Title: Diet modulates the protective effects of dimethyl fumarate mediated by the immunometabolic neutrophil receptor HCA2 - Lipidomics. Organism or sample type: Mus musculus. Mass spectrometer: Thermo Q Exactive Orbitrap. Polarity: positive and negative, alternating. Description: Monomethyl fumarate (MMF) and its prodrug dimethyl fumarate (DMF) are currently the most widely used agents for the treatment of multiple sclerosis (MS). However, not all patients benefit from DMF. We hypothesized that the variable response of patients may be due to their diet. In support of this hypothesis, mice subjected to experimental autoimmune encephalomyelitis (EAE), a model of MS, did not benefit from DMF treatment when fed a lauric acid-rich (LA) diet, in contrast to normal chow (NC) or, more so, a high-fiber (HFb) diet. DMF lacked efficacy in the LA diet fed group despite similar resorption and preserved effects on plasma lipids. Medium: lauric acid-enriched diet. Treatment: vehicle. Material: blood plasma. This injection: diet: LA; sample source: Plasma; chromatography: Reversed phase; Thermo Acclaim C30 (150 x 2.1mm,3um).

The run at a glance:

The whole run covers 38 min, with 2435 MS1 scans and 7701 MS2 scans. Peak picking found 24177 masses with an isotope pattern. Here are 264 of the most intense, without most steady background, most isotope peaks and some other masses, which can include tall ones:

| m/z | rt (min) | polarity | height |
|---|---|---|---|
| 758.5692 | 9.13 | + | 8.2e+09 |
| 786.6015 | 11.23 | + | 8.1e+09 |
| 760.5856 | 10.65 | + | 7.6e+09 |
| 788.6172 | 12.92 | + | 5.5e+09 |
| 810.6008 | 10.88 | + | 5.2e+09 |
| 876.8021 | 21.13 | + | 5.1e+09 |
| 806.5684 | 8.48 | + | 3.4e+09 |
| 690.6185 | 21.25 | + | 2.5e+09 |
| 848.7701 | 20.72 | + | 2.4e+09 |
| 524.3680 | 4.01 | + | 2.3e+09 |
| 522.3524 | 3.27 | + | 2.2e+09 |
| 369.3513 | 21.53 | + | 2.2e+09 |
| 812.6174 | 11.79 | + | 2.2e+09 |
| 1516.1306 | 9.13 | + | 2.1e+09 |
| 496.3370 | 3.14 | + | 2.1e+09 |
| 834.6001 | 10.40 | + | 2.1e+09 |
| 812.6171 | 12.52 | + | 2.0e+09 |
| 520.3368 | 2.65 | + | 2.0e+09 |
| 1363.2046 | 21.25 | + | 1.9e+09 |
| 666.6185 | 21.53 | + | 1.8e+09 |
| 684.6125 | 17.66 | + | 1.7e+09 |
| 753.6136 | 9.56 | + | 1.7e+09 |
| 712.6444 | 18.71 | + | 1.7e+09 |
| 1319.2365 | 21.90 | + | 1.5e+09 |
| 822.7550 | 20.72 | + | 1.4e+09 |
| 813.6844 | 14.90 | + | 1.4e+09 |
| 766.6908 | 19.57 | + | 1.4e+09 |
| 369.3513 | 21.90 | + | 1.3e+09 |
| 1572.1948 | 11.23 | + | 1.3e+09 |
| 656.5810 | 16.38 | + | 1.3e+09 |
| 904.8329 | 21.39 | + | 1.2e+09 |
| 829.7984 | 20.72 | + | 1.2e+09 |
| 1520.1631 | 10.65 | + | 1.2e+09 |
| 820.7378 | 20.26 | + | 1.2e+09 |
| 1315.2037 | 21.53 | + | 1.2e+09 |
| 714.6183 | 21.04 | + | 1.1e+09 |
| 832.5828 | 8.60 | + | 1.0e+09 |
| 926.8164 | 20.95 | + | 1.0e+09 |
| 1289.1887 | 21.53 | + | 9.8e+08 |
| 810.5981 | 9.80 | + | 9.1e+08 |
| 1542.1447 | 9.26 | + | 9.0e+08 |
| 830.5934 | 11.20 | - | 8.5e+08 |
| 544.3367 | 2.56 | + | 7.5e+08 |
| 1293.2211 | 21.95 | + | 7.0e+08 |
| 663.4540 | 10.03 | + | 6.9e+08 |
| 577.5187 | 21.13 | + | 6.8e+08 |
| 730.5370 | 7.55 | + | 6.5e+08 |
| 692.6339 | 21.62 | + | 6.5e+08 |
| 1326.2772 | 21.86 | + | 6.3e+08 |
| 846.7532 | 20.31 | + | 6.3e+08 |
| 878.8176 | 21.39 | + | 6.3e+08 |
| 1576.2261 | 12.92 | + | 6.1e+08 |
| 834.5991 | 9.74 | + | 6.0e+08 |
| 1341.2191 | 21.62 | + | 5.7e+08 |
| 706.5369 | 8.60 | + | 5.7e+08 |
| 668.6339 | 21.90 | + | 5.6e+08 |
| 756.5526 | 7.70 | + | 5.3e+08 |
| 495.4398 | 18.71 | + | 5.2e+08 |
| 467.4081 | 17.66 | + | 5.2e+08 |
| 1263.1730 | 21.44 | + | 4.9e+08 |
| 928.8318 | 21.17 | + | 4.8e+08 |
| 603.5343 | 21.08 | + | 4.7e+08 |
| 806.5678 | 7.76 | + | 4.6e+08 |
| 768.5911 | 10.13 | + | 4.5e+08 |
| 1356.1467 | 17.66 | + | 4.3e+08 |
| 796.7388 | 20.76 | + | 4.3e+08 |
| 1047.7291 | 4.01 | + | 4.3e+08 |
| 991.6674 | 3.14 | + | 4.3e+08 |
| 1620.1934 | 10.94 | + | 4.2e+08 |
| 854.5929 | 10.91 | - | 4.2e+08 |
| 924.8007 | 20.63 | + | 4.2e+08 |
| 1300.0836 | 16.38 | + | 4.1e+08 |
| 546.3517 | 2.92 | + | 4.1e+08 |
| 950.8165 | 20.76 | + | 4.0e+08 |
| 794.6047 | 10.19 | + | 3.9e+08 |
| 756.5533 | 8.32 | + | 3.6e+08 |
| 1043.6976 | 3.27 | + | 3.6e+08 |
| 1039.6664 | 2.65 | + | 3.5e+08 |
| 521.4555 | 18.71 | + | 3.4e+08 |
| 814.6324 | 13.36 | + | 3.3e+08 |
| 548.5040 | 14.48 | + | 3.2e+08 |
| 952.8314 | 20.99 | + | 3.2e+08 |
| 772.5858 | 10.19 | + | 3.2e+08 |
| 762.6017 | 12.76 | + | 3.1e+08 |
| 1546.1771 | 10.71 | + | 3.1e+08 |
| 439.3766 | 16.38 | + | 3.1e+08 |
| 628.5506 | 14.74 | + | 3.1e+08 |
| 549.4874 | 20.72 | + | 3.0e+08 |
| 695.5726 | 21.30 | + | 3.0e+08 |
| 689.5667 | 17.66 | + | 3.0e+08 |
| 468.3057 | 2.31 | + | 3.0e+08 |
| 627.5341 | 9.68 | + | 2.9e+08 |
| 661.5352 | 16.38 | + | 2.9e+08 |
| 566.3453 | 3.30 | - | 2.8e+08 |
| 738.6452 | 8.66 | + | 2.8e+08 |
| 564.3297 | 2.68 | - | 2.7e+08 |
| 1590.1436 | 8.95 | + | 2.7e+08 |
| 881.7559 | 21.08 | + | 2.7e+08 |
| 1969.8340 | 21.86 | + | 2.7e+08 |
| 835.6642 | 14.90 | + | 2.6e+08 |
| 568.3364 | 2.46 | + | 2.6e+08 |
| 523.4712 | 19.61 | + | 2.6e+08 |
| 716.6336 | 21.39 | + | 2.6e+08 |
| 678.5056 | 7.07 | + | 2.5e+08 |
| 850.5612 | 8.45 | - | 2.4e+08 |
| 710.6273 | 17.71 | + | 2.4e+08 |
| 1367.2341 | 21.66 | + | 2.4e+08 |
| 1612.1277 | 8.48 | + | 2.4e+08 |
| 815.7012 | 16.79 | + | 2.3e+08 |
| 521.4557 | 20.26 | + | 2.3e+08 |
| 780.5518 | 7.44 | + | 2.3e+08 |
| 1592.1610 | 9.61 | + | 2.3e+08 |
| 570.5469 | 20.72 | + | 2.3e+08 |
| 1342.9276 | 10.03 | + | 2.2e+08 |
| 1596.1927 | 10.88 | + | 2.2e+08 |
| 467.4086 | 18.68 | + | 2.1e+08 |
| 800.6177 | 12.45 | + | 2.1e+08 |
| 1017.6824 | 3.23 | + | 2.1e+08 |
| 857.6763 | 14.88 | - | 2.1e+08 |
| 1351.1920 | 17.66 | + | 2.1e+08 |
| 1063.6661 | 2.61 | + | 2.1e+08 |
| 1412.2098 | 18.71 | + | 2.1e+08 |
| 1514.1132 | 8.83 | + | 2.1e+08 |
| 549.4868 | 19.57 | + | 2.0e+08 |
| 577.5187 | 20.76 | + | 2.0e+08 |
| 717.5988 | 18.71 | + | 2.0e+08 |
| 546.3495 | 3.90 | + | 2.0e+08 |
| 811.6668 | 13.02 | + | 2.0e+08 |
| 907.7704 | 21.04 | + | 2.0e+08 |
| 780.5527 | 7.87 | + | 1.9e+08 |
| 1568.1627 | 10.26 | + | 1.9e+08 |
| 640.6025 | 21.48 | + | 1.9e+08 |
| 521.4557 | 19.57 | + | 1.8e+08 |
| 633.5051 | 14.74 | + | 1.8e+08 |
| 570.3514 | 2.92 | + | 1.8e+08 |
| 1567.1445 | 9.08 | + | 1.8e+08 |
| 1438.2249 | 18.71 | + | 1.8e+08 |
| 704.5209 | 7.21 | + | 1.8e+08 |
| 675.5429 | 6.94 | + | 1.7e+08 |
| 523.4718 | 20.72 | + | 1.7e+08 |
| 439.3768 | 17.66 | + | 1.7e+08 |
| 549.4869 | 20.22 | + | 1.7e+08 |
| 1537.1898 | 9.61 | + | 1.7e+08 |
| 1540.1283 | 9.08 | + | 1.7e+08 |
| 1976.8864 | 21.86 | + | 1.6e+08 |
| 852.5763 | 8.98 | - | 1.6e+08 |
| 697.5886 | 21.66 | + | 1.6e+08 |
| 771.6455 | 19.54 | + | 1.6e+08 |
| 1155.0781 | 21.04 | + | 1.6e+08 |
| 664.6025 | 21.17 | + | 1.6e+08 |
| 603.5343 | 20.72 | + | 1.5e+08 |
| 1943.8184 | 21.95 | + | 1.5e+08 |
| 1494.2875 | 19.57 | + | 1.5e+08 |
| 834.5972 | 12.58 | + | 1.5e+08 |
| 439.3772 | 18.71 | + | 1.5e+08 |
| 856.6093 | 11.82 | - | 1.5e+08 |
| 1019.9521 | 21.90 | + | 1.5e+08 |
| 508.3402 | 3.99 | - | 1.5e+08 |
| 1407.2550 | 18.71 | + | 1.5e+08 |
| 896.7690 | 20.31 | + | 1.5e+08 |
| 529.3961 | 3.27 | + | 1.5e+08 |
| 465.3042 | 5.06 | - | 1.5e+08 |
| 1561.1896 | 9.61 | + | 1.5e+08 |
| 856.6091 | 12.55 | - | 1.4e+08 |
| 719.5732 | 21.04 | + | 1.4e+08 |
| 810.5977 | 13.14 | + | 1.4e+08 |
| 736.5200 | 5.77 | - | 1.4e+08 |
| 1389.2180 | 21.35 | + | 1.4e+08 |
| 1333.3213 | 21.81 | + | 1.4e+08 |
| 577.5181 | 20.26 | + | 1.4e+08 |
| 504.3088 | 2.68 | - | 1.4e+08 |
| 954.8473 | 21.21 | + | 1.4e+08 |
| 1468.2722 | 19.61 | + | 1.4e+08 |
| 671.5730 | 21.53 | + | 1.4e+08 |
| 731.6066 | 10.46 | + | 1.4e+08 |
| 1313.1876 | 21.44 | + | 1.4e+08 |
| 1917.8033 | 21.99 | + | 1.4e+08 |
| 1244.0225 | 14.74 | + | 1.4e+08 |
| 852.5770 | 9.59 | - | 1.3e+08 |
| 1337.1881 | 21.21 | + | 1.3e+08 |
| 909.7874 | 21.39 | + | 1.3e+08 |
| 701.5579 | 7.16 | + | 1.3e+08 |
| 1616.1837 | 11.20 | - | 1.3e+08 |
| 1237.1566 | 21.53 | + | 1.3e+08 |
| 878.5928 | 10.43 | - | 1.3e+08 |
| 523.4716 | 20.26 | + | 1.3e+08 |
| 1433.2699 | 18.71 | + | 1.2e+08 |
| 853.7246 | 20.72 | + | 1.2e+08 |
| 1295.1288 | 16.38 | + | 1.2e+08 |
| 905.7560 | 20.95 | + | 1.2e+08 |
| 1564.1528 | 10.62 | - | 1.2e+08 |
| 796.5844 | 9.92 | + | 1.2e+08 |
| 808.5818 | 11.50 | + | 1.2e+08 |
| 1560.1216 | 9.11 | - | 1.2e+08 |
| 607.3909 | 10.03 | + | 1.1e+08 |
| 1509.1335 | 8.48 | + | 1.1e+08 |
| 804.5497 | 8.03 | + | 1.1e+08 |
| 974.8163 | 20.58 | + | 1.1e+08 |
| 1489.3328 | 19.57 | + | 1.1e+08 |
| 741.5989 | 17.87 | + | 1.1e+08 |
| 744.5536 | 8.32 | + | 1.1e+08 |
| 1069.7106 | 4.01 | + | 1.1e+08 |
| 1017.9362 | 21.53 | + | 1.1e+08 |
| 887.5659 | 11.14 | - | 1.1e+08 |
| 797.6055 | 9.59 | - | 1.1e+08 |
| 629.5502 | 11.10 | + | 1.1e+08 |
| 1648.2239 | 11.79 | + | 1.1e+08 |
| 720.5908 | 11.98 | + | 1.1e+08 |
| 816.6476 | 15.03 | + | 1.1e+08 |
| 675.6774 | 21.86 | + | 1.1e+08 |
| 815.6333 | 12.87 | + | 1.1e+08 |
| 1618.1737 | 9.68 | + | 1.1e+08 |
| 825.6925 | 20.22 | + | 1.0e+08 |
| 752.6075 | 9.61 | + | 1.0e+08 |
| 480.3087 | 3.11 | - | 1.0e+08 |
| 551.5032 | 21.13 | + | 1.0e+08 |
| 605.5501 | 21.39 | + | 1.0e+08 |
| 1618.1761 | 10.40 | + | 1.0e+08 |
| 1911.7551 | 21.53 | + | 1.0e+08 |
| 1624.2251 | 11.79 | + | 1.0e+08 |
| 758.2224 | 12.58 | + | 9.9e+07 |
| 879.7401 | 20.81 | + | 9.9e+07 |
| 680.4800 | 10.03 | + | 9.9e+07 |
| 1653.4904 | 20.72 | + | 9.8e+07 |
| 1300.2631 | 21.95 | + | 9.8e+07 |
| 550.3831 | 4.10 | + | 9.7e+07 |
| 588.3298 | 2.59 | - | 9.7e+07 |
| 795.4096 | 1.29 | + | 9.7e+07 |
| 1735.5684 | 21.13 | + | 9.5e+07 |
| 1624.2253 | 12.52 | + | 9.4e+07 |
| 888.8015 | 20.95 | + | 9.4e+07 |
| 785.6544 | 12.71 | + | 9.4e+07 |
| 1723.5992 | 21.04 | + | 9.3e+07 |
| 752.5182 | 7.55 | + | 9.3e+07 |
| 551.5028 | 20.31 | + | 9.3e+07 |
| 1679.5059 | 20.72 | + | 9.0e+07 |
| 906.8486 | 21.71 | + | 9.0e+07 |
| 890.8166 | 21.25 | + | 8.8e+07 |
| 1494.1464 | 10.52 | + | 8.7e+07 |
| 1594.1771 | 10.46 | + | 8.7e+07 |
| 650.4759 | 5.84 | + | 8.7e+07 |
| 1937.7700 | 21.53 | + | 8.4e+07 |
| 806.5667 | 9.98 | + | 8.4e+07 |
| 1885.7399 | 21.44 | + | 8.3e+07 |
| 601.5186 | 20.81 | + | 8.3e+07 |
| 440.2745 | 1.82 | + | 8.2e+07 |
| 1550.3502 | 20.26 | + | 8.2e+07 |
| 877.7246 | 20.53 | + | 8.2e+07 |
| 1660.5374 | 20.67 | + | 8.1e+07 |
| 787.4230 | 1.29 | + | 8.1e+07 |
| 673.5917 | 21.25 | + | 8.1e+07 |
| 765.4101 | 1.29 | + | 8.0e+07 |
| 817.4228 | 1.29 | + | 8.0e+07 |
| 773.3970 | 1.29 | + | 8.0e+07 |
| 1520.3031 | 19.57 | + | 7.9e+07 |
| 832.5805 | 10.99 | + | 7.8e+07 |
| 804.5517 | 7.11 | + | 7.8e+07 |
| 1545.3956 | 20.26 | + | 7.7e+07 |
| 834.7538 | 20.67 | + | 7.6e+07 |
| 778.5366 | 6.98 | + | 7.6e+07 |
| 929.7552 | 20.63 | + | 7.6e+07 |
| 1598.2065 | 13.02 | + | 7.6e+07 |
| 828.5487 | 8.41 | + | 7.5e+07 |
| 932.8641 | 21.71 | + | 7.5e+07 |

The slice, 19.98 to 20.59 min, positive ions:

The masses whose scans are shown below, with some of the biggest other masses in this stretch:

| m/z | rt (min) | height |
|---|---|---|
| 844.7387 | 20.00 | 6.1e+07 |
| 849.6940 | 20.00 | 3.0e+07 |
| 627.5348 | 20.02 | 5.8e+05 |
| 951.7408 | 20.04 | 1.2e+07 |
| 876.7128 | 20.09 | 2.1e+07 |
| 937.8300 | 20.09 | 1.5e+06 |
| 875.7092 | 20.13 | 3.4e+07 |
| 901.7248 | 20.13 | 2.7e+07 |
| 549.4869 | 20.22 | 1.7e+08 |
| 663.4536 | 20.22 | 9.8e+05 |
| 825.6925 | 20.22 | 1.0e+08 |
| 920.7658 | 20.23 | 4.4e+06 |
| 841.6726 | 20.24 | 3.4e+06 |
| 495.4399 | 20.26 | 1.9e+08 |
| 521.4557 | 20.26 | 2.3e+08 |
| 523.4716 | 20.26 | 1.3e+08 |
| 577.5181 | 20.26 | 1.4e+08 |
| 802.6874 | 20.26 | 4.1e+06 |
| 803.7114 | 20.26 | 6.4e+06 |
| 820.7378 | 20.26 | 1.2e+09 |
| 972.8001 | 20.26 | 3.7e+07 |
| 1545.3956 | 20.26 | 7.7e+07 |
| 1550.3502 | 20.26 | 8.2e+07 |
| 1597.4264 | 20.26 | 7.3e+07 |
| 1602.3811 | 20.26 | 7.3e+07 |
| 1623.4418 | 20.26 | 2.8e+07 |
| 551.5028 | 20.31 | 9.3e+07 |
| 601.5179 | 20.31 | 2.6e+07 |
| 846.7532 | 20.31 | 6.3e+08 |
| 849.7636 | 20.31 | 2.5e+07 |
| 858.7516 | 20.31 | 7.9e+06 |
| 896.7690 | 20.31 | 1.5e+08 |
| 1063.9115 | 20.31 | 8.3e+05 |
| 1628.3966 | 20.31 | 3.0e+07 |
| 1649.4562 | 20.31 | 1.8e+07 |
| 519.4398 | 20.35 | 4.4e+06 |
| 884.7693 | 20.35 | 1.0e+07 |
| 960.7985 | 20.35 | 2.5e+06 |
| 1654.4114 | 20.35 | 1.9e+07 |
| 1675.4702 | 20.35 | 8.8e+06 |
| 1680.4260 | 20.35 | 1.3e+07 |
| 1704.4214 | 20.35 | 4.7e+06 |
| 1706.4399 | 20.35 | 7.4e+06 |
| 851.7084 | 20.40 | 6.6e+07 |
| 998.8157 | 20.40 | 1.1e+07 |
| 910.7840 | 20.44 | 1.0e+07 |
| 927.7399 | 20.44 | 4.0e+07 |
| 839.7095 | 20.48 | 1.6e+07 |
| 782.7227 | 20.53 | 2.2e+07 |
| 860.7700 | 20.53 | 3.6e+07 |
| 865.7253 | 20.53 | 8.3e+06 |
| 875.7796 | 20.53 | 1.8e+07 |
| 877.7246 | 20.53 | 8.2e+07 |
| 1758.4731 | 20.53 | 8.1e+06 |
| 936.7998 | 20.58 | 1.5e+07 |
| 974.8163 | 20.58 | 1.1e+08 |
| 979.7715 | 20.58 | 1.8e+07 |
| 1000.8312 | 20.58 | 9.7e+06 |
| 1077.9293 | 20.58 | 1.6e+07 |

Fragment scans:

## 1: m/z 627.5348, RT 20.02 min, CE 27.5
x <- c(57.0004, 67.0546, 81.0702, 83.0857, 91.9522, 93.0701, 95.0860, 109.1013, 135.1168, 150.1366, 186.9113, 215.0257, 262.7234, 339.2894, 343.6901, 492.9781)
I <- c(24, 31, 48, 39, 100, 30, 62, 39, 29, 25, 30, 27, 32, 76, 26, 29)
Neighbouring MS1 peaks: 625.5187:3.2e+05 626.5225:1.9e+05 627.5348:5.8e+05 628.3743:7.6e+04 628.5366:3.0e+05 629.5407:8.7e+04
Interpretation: Low-mass fragments fit 95.0860 C7H11+, 93.0701 C7H9+, 83.0857 C6H11+, 81.0702 C6H9+, 67.0546 C5H7+.

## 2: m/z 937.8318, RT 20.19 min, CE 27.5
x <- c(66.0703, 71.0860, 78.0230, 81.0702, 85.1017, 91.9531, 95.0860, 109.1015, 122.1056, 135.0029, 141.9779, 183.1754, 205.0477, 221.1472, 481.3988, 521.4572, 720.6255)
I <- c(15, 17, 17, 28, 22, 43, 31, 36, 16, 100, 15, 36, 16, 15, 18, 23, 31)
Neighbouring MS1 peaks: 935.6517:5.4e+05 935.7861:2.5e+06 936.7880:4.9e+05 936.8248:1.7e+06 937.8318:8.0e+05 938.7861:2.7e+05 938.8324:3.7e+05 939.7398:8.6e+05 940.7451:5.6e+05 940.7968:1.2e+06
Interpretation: Likely formula C57H106O8 ([M+NH4]+, ion C57H110NO8+). What was isolated is the M+1 isotope of that ion.

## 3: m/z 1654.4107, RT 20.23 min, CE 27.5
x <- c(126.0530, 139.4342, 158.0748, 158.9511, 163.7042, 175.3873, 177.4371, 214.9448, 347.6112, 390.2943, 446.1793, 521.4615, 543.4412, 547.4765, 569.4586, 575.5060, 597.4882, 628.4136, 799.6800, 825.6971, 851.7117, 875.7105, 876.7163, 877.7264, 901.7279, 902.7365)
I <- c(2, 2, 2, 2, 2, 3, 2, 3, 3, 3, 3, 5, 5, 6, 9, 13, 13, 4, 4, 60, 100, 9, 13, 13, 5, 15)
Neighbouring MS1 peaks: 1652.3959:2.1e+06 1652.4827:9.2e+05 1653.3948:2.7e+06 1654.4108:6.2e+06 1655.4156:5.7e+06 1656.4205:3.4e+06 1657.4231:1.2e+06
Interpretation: Ion formula probably C106H189O12+. This ion alone may not settle the call. Some main peaks are unassigned, so the spectrum may be mixed.

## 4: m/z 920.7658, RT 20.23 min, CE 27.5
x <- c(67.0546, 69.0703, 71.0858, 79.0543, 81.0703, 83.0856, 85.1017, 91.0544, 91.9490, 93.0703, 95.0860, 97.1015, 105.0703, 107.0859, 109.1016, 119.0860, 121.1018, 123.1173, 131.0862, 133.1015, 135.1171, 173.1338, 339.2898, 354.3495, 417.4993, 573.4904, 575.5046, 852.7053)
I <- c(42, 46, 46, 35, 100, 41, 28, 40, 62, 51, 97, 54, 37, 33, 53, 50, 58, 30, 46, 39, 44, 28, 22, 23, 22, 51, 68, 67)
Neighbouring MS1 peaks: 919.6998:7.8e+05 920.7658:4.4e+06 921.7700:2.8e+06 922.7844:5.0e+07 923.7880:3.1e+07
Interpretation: The ion is C59H102NO6+. Class: Glycerolipids.
Peak assignments:
- m/z 67.0546 C5H7+
- m/z 69.0703 C5H9+
- m/z 71.0858 C5H11+
- m/z 79.0543 C6H7+
- m/z 81.0703 C6H9+
- m/z 83.0856 C6H11+
- m/z 85.1017 C6H13+
- m/z 91.0544 C7H7+
- m/z 93.0703 C7H9+
- m/z 95.0860 C7H11+
- m/z 97.1015 C7H13+
- m/z 105.0703 C8H9+
- m/z 107.0859 C8H11+
- m/z 109.1016 C8H13+
- m/z 119.0860 C9H11+
- m/z 121.1018 C9H13+
- m/z 123.1173 C9H15+
- m/z 131.0862 C10H11+
- m/z 133.1015 C10H13+
- m/z 135.1171 C10H15+
- m/z 173.1338 C13H17+
- m/z 339.2898 C21H39O3+
- m/z 573.4904 C37H65O4+
- m/z 575.5046 C37H67O4+
- m/z 852.7053 C54H94NO6+ (C5H8 lost)

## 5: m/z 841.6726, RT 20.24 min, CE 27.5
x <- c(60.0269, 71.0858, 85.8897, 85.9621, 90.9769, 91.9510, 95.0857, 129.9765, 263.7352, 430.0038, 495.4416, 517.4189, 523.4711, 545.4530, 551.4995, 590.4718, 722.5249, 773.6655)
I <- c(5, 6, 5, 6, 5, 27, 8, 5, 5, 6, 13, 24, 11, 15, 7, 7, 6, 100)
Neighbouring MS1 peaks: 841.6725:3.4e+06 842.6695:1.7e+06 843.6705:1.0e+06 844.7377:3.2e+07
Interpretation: Ion formula probably C51H94KO6+.
Peak assignments:
- m/z 71.0858 C5H11+
- m/z 95.0857 C7H11+
- m/z 495.4416 C31H59O4+
- m/z 523.4711 C33H63O4+
- m/z 551.4995 C37H68K+

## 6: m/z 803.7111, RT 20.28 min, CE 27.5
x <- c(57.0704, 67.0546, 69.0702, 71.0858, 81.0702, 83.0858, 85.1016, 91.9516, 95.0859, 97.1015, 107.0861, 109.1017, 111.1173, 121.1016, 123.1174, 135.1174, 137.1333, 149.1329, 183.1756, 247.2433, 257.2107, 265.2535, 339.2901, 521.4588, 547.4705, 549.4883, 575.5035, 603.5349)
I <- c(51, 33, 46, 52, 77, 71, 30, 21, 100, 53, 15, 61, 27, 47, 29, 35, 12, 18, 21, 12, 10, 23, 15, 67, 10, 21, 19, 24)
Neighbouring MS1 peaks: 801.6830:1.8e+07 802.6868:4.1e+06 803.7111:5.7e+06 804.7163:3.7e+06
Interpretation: Likely formula C51H94O6 ([M+H]+, ion C51H95O6+).
Peak assignments:
- m/z 57.0704 C4H9+
- m/z 67.0546 C5H7+
- m/z 69.0702 C5H9+
- m/z 71.0858 C5H11+
- m/z 81.0702 C6H9+
- m/z 83.0858 C6H11+
- m/z 85.1016 C6H13+
- m/z 95.0859 C7H11+
- m/z 97.1015 C7H13+
- m/z 107.0861 C8H11+
- m/z 109.1017 C8H13+
- m/z 111.1173 C8H15+
- m/z 121.1016 C9H13+
- m/z 123.1174 C9H15+
- m/z 135.1174 C10H15+
- m/z 137.1333 C10H17+
- m/z 149.1329 C11H17+
- m/z 183.1756 C12H23O+
- m/z 247.2433 C18H31+
- m/z 257.2107 C15H29O3+
- m/z 265.2535 C18H33O+
- m/z 339.2901 C21H39O3+
- m/z 521.4588 C33H61O4+
- m/z 547.4705 C35H63O4+
- m/z 549.4883 C35H65O4+
- m/z 575.5035 C37H67O4+
- m/z 603.5349 C39H71O4+

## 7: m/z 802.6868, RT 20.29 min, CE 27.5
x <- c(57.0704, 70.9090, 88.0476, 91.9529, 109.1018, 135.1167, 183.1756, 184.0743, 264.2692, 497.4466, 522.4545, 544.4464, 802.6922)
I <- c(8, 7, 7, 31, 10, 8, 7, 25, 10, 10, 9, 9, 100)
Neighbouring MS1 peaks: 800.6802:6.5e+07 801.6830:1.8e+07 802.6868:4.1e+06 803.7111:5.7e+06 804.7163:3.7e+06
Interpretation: Low-mass fragments fit 109.1018 C8H13+, 57.0704 C4H9+.

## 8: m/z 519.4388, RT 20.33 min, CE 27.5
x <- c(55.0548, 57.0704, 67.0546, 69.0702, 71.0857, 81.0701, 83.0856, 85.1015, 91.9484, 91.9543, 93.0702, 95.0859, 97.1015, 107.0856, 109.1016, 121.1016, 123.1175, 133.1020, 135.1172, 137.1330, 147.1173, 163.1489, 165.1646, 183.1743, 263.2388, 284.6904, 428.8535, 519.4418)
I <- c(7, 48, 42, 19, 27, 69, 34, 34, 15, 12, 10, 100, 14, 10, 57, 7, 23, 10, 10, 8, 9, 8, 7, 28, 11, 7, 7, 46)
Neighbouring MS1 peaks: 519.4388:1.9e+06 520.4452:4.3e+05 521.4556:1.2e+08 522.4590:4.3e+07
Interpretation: Ion formula probably C33H59O4+. Class: Glycerolipids. May be an in-source fragment.
Peak assignments:
- m/z 55.0548 C4H7+
- m/z 57.0704 C4H9+
- m/z 67.0546 C5H7+
- m/z 69.0702 C5H9+
- m/z 71.0857 C5H11+
- m/z 81.0701 C6H9+
- m/z 83.0856 C6H11+
- m/z 85.1015 C6H13+
- m/z 93.0702 C7H9+
- m/z 95.0859 C7H11+
- m/z 97.1015 C7H13+
- m/z 107.0856 C8H11+
- m/z 109.1016 C8H13+
- m/z 121.1016 C9H13+
- m/z 123.1175 C9H15+
- m/z 133.1020 C10H13+
- m/z 135.1172 C10H15+
- m/z 137.1330 C10H17+
- m/z 147.1173 C11H15+
- m/z 163.1489 C12H19+
- m/z 165.1646 C12H21+
- m/z 183.1743 C12H23O+
- m/z 263.2388 C18H31O+
- m/z 519.4418 C33H59O4+ (precursor)

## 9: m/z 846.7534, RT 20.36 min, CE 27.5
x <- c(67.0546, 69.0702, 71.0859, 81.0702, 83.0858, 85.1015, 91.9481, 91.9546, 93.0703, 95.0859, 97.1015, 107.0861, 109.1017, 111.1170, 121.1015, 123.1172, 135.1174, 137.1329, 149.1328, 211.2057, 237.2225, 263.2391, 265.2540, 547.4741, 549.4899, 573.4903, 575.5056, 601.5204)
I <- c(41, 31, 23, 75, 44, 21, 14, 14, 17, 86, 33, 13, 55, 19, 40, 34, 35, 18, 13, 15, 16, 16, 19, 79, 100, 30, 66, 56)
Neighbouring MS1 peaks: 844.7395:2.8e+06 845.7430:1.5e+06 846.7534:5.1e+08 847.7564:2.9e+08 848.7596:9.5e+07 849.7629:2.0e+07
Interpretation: Level 3: TG 50:3 | C53H96O6 | [M+NH4]+.
Peak assignments:
- m/z 67.0546 C5H7+
- m/z 69.0702 C5H9+
- m/z 71.0859 C5H11+
- m/z 81.0702 C6H9+
- m/z 83.0858 C6H11+
- m/z 85.1015 C6H13+
- m/z 93.0703 C7H9+
- m/z 95.0859 C7H11+
- m/z 97.1015 C7H13+
- m/z 107.0861 C8H11+
- m/z 109.1017 C8H13+
- m/z 111.1170 C8H15+
- m/z 121.1015 C9H13+
- m/z 123.1172 C9H15+
- m/z 135.1174 C10H15+
- m/z 137.1329 C10H17+
- m/z 149.1328 C11H17+
- m/z 211.2057 C14H27O+
- m/z 237.2225 C16H29O+
- m/z 263.2391 C18H31O+
- m/z 265.2540 C18H33O+
- m/z 547.4741 C35H63O4+
- m/z 549.4899 C35H65O4+
- m/z 573.4903 C37H65O4+
- m/z 575.5056 C37H67O4+
- m/z 601.5204 C39H69O4+

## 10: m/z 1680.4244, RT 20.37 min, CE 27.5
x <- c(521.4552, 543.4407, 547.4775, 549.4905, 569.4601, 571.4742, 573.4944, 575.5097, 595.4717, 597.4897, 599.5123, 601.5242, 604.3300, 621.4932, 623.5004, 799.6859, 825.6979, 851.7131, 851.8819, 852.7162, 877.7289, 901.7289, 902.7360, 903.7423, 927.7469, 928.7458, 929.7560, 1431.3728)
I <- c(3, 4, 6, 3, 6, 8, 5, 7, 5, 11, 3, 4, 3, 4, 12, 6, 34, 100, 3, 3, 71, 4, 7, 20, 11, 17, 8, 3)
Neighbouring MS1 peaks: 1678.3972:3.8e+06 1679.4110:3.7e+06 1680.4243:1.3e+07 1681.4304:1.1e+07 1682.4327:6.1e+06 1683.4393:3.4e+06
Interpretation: Appears at about the same time as scan 9, and the two masses fit one molecule, C53H96O6, as [M+NH4]+ there and [2M+Na]+ here. So this ion is probably C106H192NaO12+.

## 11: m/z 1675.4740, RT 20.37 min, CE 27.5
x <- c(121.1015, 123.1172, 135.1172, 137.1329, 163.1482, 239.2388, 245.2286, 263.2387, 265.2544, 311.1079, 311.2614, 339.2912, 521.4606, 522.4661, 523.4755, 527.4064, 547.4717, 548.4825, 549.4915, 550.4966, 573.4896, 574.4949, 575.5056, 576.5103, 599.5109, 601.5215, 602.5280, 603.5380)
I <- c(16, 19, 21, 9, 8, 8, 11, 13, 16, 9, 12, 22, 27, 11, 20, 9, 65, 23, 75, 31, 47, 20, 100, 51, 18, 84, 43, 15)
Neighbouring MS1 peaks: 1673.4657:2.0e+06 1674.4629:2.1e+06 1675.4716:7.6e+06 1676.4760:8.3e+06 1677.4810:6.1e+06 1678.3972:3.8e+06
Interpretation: Comes out with scan 9, and together they fit one molecule, C53H96O6, as [M+NH4]+ there and [2M+NH4]+ here. So this ion is probably C106H196NO12+.

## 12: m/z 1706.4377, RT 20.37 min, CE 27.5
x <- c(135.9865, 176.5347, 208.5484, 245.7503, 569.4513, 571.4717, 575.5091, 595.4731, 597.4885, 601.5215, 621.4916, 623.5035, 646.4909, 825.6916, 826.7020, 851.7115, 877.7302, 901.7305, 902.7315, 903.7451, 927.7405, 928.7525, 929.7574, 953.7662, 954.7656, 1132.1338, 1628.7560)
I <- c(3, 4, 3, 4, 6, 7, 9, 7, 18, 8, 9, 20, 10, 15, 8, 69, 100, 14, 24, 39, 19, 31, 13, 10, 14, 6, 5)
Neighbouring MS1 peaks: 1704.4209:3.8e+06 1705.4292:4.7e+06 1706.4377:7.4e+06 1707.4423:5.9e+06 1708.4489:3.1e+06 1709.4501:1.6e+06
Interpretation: Ion formula probably C110H193O12+. This ion alone may not settle the call. Some main peaks are unassigned, so the spectrum may be mixed.

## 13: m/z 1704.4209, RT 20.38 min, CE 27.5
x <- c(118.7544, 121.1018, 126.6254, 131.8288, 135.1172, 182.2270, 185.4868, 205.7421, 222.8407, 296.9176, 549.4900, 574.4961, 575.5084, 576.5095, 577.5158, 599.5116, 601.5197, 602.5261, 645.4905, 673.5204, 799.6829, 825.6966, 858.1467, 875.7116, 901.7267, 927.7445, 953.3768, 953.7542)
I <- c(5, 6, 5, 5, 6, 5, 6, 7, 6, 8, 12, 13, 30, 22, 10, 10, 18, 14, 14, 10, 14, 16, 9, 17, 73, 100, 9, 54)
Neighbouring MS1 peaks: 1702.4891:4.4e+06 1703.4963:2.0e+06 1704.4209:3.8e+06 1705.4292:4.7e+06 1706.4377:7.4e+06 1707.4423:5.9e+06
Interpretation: Ion formula probably C108H192NaO12+. This ion alone may not settle the call. Some main peaks are unassigned, so the spectrum may be mixed.

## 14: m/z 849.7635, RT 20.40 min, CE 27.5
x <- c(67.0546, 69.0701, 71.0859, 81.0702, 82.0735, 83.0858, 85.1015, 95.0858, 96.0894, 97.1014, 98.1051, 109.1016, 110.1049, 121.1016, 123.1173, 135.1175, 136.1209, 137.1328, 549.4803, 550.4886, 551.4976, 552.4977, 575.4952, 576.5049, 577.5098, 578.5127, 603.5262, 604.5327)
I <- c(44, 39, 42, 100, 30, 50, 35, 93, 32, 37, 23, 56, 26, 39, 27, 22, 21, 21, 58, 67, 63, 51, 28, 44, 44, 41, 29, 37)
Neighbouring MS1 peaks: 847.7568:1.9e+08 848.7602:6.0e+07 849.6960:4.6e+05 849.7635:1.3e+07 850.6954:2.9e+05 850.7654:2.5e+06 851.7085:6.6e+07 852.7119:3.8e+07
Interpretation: Ion formula probably C52H101N2O6+. This ion alone may not settle the call.
Peak assignments:
- m/z 67.0546 C5H7+
- m/z 69.0701 C5H9+
- m/z 71.0859 C5H11+
- m/z 81.0702 C6H9+
- m/z 83.0858 C6H11+
- m/z 85.1015 C6H13+
- m/z 95.0858 C7H11+
- m/z 97.1014 C7H13+
- m/z 109.1016 C8H13+
- m/z 121.1016 C9H13+
- m/z 123.1173 C9H15+
- m/z 135.1175 C10H15+
- m/z 137.1328 C10H17+
- m/z 550.4886 C34H64NO4+
- m/z 552.4977 C34H66NO4+
- m/z 576.5049 C36H66NO4+
- m/z 578.5127 C36H68NO4+
- m/z 604.5327 C38H70NO4+

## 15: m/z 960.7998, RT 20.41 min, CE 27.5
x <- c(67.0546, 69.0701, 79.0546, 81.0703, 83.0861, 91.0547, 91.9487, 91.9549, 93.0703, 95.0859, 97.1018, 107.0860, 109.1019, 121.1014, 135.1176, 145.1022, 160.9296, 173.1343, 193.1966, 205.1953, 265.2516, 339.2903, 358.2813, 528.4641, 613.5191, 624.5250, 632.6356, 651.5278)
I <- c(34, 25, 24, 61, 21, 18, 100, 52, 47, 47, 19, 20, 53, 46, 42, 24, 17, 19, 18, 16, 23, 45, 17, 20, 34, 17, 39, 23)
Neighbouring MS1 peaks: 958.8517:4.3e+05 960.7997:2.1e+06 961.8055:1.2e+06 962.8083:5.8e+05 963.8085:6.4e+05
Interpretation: Ion formula probably C62H106NO6+.
Peak assignments:
- m/z 67.0546 C5H7+
- m/z 69.0701 C5H9+
- m/z 79.0546 C6H7+
- m/z 81.0703 C6H9+
- m/z 83.0861 C6H11+
- m/z 91.0547 C7H7+
- m/z 93.0703 C7H9+
- m/z 95.0859 C7H11+
- m/z 97.1018 C7H13+
- m/z 107.0860 C8H11+
- m/z 109.1019 C8H13+
- m/z 121.1014 C9H13+
- m/z 135.1176 C10H15+
- m/z 145.1022 C11H13+
- m/z 173.1343 C13H17+
- m/z 193.1966 C14H25+
- m/z 205.1953 C15H25+
- m/z 265.2516 C18H33O+
- m/z 339.2903 C21H39O3+
- m/z 528.4641 C31H62NO5+
- m/z 613.5191 C40H69O4+
- m/z 624.5250 C37H70NO6+
- m/z 632.6356 C42H82NO2+

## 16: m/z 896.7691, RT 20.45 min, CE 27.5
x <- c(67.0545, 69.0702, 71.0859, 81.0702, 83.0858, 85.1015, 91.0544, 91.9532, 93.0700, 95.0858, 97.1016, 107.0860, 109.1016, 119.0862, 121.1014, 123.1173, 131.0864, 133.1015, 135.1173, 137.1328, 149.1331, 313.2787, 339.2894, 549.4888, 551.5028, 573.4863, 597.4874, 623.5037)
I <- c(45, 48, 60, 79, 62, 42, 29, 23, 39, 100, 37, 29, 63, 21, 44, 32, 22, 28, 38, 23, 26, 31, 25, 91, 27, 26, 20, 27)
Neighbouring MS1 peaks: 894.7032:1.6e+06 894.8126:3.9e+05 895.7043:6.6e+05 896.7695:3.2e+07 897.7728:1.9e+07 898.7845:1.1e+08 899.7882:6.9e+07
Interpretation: The ion is C57H102NO6+. Class: Glycerolipids.
Peak assignments:
- m/z 67.0545 C5H7+
- m/z 69.0702 C5H9+
- m/z 71.0859 C5H11+
- m/z 81.0702 C6H9+
- m/z 83.0858 C6H11+
- m/z 85.1015 C6H13+
- m/z 91.0544 C7H7+
- m/z 93.0700 C7H9+
- m/z 95.0858 C7H11+
- m/z 97.1016 C7H13+
- m/z 107.0860 C8H11+
- m/z 109.1016 C8H13+
- m/z 119.0862 C9H11+
- m/z 121.1014 C9H13+
- m/z 123.1173 C9H15+
- m/z 131.0864 C10H11+
- m/z 133.1015 C10H13+
- m/z 135.1173 C10H15+
- m/z 137.1328 C10H17+
- m/z 149.1331 C11H17+
- m/z 339.2894 C21H39O3+
- m/z 549.4888 C35H65O4+
- m/z 551.5028 C35H67O4+
- m/z 573.4863 C37H65O4+
- m/z 597.4874 C39H65O4+
- m/z 623.5037 C41H67O4+

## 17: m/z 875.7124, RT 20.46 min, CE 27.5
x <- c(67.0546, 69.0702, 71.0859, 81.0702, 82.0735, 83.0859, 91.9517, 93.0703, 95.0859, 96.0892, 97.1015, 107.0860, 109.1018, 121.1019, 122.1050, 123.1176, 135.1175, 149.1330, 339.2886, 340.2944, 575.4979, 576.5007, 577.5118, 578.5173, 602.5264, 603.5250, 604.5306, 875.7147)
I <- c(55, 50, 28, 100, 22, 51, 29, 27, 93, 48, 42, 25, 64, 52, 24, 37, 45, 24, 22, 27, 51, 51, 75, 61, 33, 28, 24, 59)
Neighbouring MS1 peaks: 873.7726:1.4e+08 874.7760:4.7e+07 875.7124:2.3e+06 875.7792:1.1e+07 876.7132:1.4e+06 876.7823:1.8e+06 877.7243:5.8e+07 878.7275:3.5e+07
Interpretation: Ion formula probably C55H96NaO6+.
Peak assignments:
- m/z 67.0546 C5H7+
- m/z 69.0702 C5H9+
- m/z 71.0859 C5H11+
- m/z 81.0702 C6H9+
- m/z 83.0859 C6H11+
- m/z 93.0703 C7H9+
- m/z 95.0859 C7H11+
- m/z 97.1015 C7H13+
- m/z 107.0860 C8H11+
- m/z 109.1018 C8H13+
- m/z 121.1019 C9H13+
- m/z 123.1176 C9H15+
- m/z 135.1175 C10H15+
- m/z 149.1330 C11H17+
- m/z 575.4979 C35H68NaO4+
- m/z 875.7147 C55H96NaO6+ (precursor)

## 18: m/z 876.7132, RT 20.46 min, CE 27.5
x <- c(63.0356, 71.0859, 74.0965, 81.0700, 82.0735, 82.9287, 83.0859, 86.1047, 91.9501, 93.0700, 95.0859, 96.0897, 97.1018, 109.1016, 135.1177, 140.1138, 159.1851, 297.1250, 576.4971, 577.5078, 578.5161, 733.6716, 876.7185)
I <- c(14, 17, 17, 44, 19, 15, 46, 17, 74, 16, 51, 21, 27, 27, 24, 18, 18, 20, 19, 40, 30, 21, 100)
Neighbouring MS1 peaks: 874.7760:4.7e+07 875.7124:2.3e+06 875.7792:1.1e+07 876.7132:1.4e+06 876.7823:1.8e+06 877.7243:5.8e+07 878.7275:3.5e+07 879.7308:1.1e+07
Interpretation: Low-mass fragments fit 159.1851 C9H23N2+, 135.1177 C10H15+, 109.1016 C8H13+, 97.1018 C7H13+, 95.0859 C7H11+, 83.0859 C6H11+, 74.0965 C4H12N+, 71.0859 C5H11+. The spectrum may be mixed.

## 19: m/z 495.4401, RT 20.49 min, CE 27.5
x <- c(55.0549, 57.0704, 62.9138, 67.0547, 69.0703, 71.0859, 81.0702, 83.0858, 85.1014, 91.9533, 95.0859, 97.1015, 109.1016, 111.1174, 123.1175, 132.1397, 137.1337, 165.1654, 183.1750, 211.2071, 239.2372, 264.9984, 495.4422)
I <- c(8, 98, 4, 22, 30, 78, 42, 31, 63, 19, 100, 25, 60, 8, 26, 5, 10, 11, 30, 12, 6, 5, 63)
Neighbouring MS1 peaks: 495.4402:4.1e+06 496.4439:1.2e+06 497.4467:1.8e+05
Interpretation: The ion is C31H59O4+. Class: Glycerolipids. May be an in-source fragment.
Peak assignments:
- m/z 55.0549 C4H7+
- m/z 57.0704 C4H9+
- m/z 67.0547 C5H7+
- m/z 69.0703 C5H9+
- m/z 71.0859 C5H11+
- m/z 81.0702 C6H9+
- m/z 83.0858 C6H11+
- m/z 85.1014 C6H13+
- m/z 95.0859 C7H11+
- m/z 97.1015 C7H13+
- m/z 109.1016 C8H13+
- m/z 111.1174 C8H15+
- m/z 123.1175 C9H15+
- m/z 137.1337 C10H17+
- m/z 165.1654 C12H21+
- m/z 183.1750 C12H23O+
- m/z 211.2071 C14H27O+
- m/z 239.2372 C16H31O+
- m/z 495.4422 C31H59O4+ (precursor)

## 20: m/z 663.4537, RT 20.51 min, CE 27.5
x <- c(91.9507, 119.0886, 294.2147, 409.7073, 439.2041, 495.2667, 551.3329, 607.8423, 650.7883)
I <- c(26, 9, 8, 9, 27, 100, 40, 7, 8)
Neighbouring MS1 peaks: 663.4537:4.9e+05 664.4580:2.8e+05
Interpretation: [M+H]+ of C42H63O4P; probably Tris(2,4-di-tert-butylphenyl)phosphate, CC(C)(C)c1ccc(OP(=O)(Oc2ccc(C(C)(C)C)cc2C(C)(C)C)Oc2ccc(C(C)(C)C)cc2C(C)(C)C)c(C(C)(C)C)c1 or a near isomer.
Peak assignments:
- m/z 439.2041 C26H32O4P+
- m/z 495.2667 C30H40O4P+ (C12H24 lost)
- m/z 551.3329 C34H48O4P+ (C8H16 lost)
Structure candidates for C42H63O4P [M+H]+, most likely first:
- Tris(2,4-di-tert-butylphenyl)phosphate, CC(C)(C)c1ccc(OP(=O)(Oc2ccc(C(C)(C)C)cc2C(C)(C)C)Oc2ccc(C(C)(C)C)cc2C(C)(C)C)c(C(C)(C)C)c1 0.38
- tris(3,5-ditert-butylphenyl) phosphate, CC(C)(C)c1cc(OP(=O)(Oc2cc(C(C)(C)C)cc(C(C)(C)C)c2)Oc2cc(C(C)(C)C)cc(C(C)(C)C)c2)cc(C(C)(C)C)c1 0.04
- not listed 0.58

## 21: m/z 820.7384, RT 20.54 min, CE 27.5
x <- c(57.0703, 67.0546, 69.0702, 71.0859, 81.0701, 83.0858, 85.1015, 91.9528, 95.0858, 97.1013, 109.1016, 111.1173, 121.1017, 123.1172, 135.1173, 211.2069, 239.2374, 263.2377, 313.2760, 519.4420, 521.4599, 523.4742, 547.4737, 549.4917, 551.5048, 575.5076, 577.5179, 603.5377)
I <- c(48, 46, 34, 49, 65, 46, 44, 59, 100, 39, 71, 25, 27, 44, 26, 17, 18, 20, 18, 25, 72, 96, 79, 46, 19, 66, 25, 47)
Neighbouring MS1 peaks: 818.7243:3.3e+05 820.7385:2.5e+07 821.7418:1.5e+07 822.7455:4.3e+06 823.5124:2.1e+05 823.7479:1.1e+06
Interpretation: This mass peaks at the same time as that of scan 6, and together they fit one molecule, C51H94O6, as [M+H]+ there and [M+NH4]+ here. Lipid: TG 48:2 (C51H94O6, [M+NH4]+).
Peak assignments:
- m/z 57.0703 C4H9+
- m/z 67.0546 C5H7+
- m/z 69.0702 C5H9+
- m/z 71.0859 C5H11+
- m/z 81.0701 C6H9+
- m/z 83.0858 C6H11+
- m/z 85.1015 C6H13+
- m/z 95.0858 C7H11+
- m/z 97.1013 C7H13+
- m/z 109.1016 C8H13+
- m/z 111.1173 C8H15+
- m/z 121.1017 C9H13+
- m/z 123.1172 C9H15+
- m/z 135.1173 C10H15+
- m/z 211.2069 C14H27O+
- m/z 239.2374 C16H31O+
- m/z 263.2377 C18H31O+
- m/z 313.2760 C19H37O3+
- m/z 519.4420 C33H59O4+
- m/z 521.4599 C33H61O4+
- m/z 523.4742 C33H63O4+
- m/z 547.4737 C35H63O4+
- m/z 549.4917 C35H65O4+
- m/z 551.5048 C35H67O4+
- m/z 575.5076 C37H67O4+
- m/z 577.5179 C37H69O4+
- m/z 603.5377 C39H71O4+

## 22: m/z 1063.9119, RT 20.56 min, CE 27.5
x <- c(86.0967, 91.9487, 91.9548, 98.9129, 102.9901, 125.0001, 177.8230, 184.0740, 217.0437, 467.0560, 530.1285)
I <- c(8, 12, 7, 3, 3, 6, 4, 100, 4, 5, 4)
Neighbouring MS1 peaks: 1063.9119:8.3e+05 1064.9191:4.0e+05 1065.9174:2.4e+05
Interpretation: Likely the lipid PC O-56:5 (C64H120NO7P, [M+NH4]+).
Peak assignments:
- m/z 86.0967 C5H12N+
- m/z 184.0740 C5H15NO4P+

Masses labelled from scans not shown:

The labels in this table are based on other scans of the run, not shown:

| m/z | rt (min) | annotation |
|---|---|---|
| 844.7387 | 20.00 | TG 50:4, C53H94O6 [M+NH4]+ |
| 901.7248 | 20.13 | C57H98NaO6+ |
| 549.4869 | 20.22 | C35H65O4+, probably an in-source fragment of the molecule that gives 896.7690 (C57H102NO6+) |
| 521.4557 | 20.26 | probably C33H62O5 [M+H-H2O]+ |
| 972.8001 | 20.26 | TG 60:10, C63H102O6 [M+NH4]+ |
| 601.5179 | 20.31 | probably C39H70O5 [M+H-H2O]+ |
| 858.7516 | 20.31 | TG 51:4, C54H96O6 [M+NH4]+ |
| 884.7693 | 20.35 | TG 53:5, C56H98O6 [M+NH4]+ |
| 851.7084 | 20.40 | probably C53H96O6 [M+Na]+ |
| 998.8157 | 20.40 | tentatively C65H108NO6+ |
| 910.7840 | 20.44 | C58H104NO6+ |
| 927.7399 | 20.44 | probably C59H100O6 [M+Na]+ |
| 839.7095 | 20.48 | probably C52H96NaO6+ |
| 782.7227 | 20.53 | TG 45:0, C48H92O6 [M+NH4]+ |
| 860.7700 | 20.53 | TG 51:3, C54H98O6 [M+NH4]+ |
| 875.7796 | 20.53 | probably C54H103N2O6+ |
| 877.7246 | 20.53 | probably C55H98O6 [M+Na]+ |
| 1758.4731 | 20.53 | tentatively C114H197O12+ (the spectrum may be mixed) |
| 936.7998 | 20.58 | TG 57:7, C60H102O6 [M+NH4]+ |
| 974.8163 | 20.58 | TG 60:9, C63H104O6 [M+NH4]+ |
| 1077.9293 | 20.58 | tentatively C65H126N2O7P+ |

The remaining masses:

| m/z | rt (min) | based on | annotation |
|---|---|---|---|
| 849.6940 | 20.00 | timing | probably [M+Na]+ of the molecule that gives 844.7387 (TG 50:4) |
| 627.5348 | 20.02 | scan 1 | no label |
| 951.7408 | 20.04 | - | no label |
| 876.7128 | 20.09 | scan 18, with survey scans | probably an isotope peak of 875.7092 |
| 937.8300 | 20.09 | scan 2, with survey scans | probably an isotope peak of 936.8239 |
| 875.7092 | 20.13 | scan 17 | tentatively C55H96NaO6+ |
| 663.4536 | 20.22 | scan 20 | likely Tris(2,4-di-tert-butylphenyl)phosphate or an isomer, C42H63O4P [M+H]+, usually a lab contaminant |
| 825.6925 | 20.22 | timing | probably [M+Na]+ of the molecule that gives 820.7378 (TG 48:2) |
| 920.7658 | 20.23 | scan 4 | C59H102NO6+ |
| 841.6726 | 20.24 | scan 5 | tentatively C51H94KO6+ |
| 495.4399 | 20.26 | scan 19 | C31H59O4+ |
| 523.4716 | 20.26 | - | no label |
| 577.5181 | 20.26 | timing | probably an in-source fragment of the molecule that gives 820.7378 (TG 48:2) |
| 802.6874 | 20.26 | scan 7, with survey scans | probably an isotope peak of 799.6771 |
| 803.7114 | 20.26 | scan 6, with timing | probably [M+H]+ of the molecule that gives 820.7378 (TG 48:2) |
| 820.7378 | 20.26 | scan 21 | TG 48:2, C51H94O6 [M+NH4]+ |
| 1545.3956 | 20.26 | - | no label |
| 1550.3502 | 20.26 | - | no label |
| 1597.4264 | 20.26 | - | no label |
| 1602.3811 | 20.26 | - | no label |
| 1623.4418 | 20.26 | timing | probably [2M+NH4]+ of the molecule that gives 820.7378 (TG 48:2) |
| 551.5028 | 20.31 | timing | probably an in-source fragment of the molecule that gives 820.7378 (TG 48:2) |
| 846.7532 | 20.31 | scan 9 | TG 50:3, C53H96O6 [M+NH4]+ |
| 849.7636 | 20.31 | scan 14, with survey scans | probably an isotope peak of 846.7532, and not the ion that its scan alone suggests |
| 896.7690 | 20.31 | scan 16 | C57H102NO6+ |
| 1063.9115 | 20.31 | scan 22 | likely PC O-56:5, C64H120NO7P [M+NH4]+ |
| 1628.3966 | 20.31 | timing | probably [2M+Na]+ of the molecule that gives 820.7378 (TG 48:2) |
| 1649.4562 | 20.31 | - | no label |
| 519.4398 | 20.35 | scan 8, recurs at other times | tentatively C33H59O4+ (perhaps background, or a peak's tail) |
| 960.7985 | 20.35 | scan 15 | tentatively C62H106NO6+ |
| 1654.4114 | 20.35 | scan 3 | tentatively C106H189O12+ (the spectrum may be mixed) |
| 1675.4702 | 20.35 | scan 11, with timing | probably [2M+NH4]+ of the molecule that gives 846.7532 (TG 50:3) |
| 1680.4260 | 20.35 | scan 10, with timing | probably [2M+Na]+ of the molecule that gives 846.7532 (TG 50:3) |
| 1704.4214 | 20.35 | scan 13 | tentatively C108H192NaO12+ (the spectrum may be mixed) |
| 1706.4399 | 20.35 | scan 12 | tentatively C110H193O12+ (the spectrum may be mixed) |
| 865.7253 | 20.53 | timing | probably [M+Na]+ of the molecule that gives 860.7700 (TG 51:3) |
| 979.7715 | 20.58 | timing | probably [M+Na]+ of the molecule that gives 974.8163 (TG 60:9) |
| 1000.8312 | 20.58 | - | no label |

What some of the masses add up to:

- At 20.00 min, 2 masses probably come from one molecule, TG 50:4 (C53H94O6): 844.7387 [M+NH4]+ and 849.6940 [M+Na]+.
- At 20.26 min, 7 masses probably come from one molecule, TG 48:2 (C51H94O6): 820.7378 [M+NH4]+, 803.7114 [M+H]+, 825.6925 [M+Na]+, 1628.3966 [2M+Na]+, 1623.4418 [2M+NH4]+, 551.5028 fragment and 577.5181 fragment.
- At 20.31 min, 3 masses probably come from one molecule, TG 50:3 (C53H96O6): 846.7532 [M+NH4]+, 1680.4260 [2M+Na]+ and 1675.4702 [2M+NH4]+.
- At 20.53 min, 2 masses probably come from one molecule, TG 51:3 (C54H98O6): 860.7700 [M+NH4]+ and 865.7253 [M+Na]+.
- At 20.58 min, 2 masses probably come from one molecule, TG 60:9 (C63H104O6): 974.8163 [M+NH4]+ and 979.7715 [M+Na]+.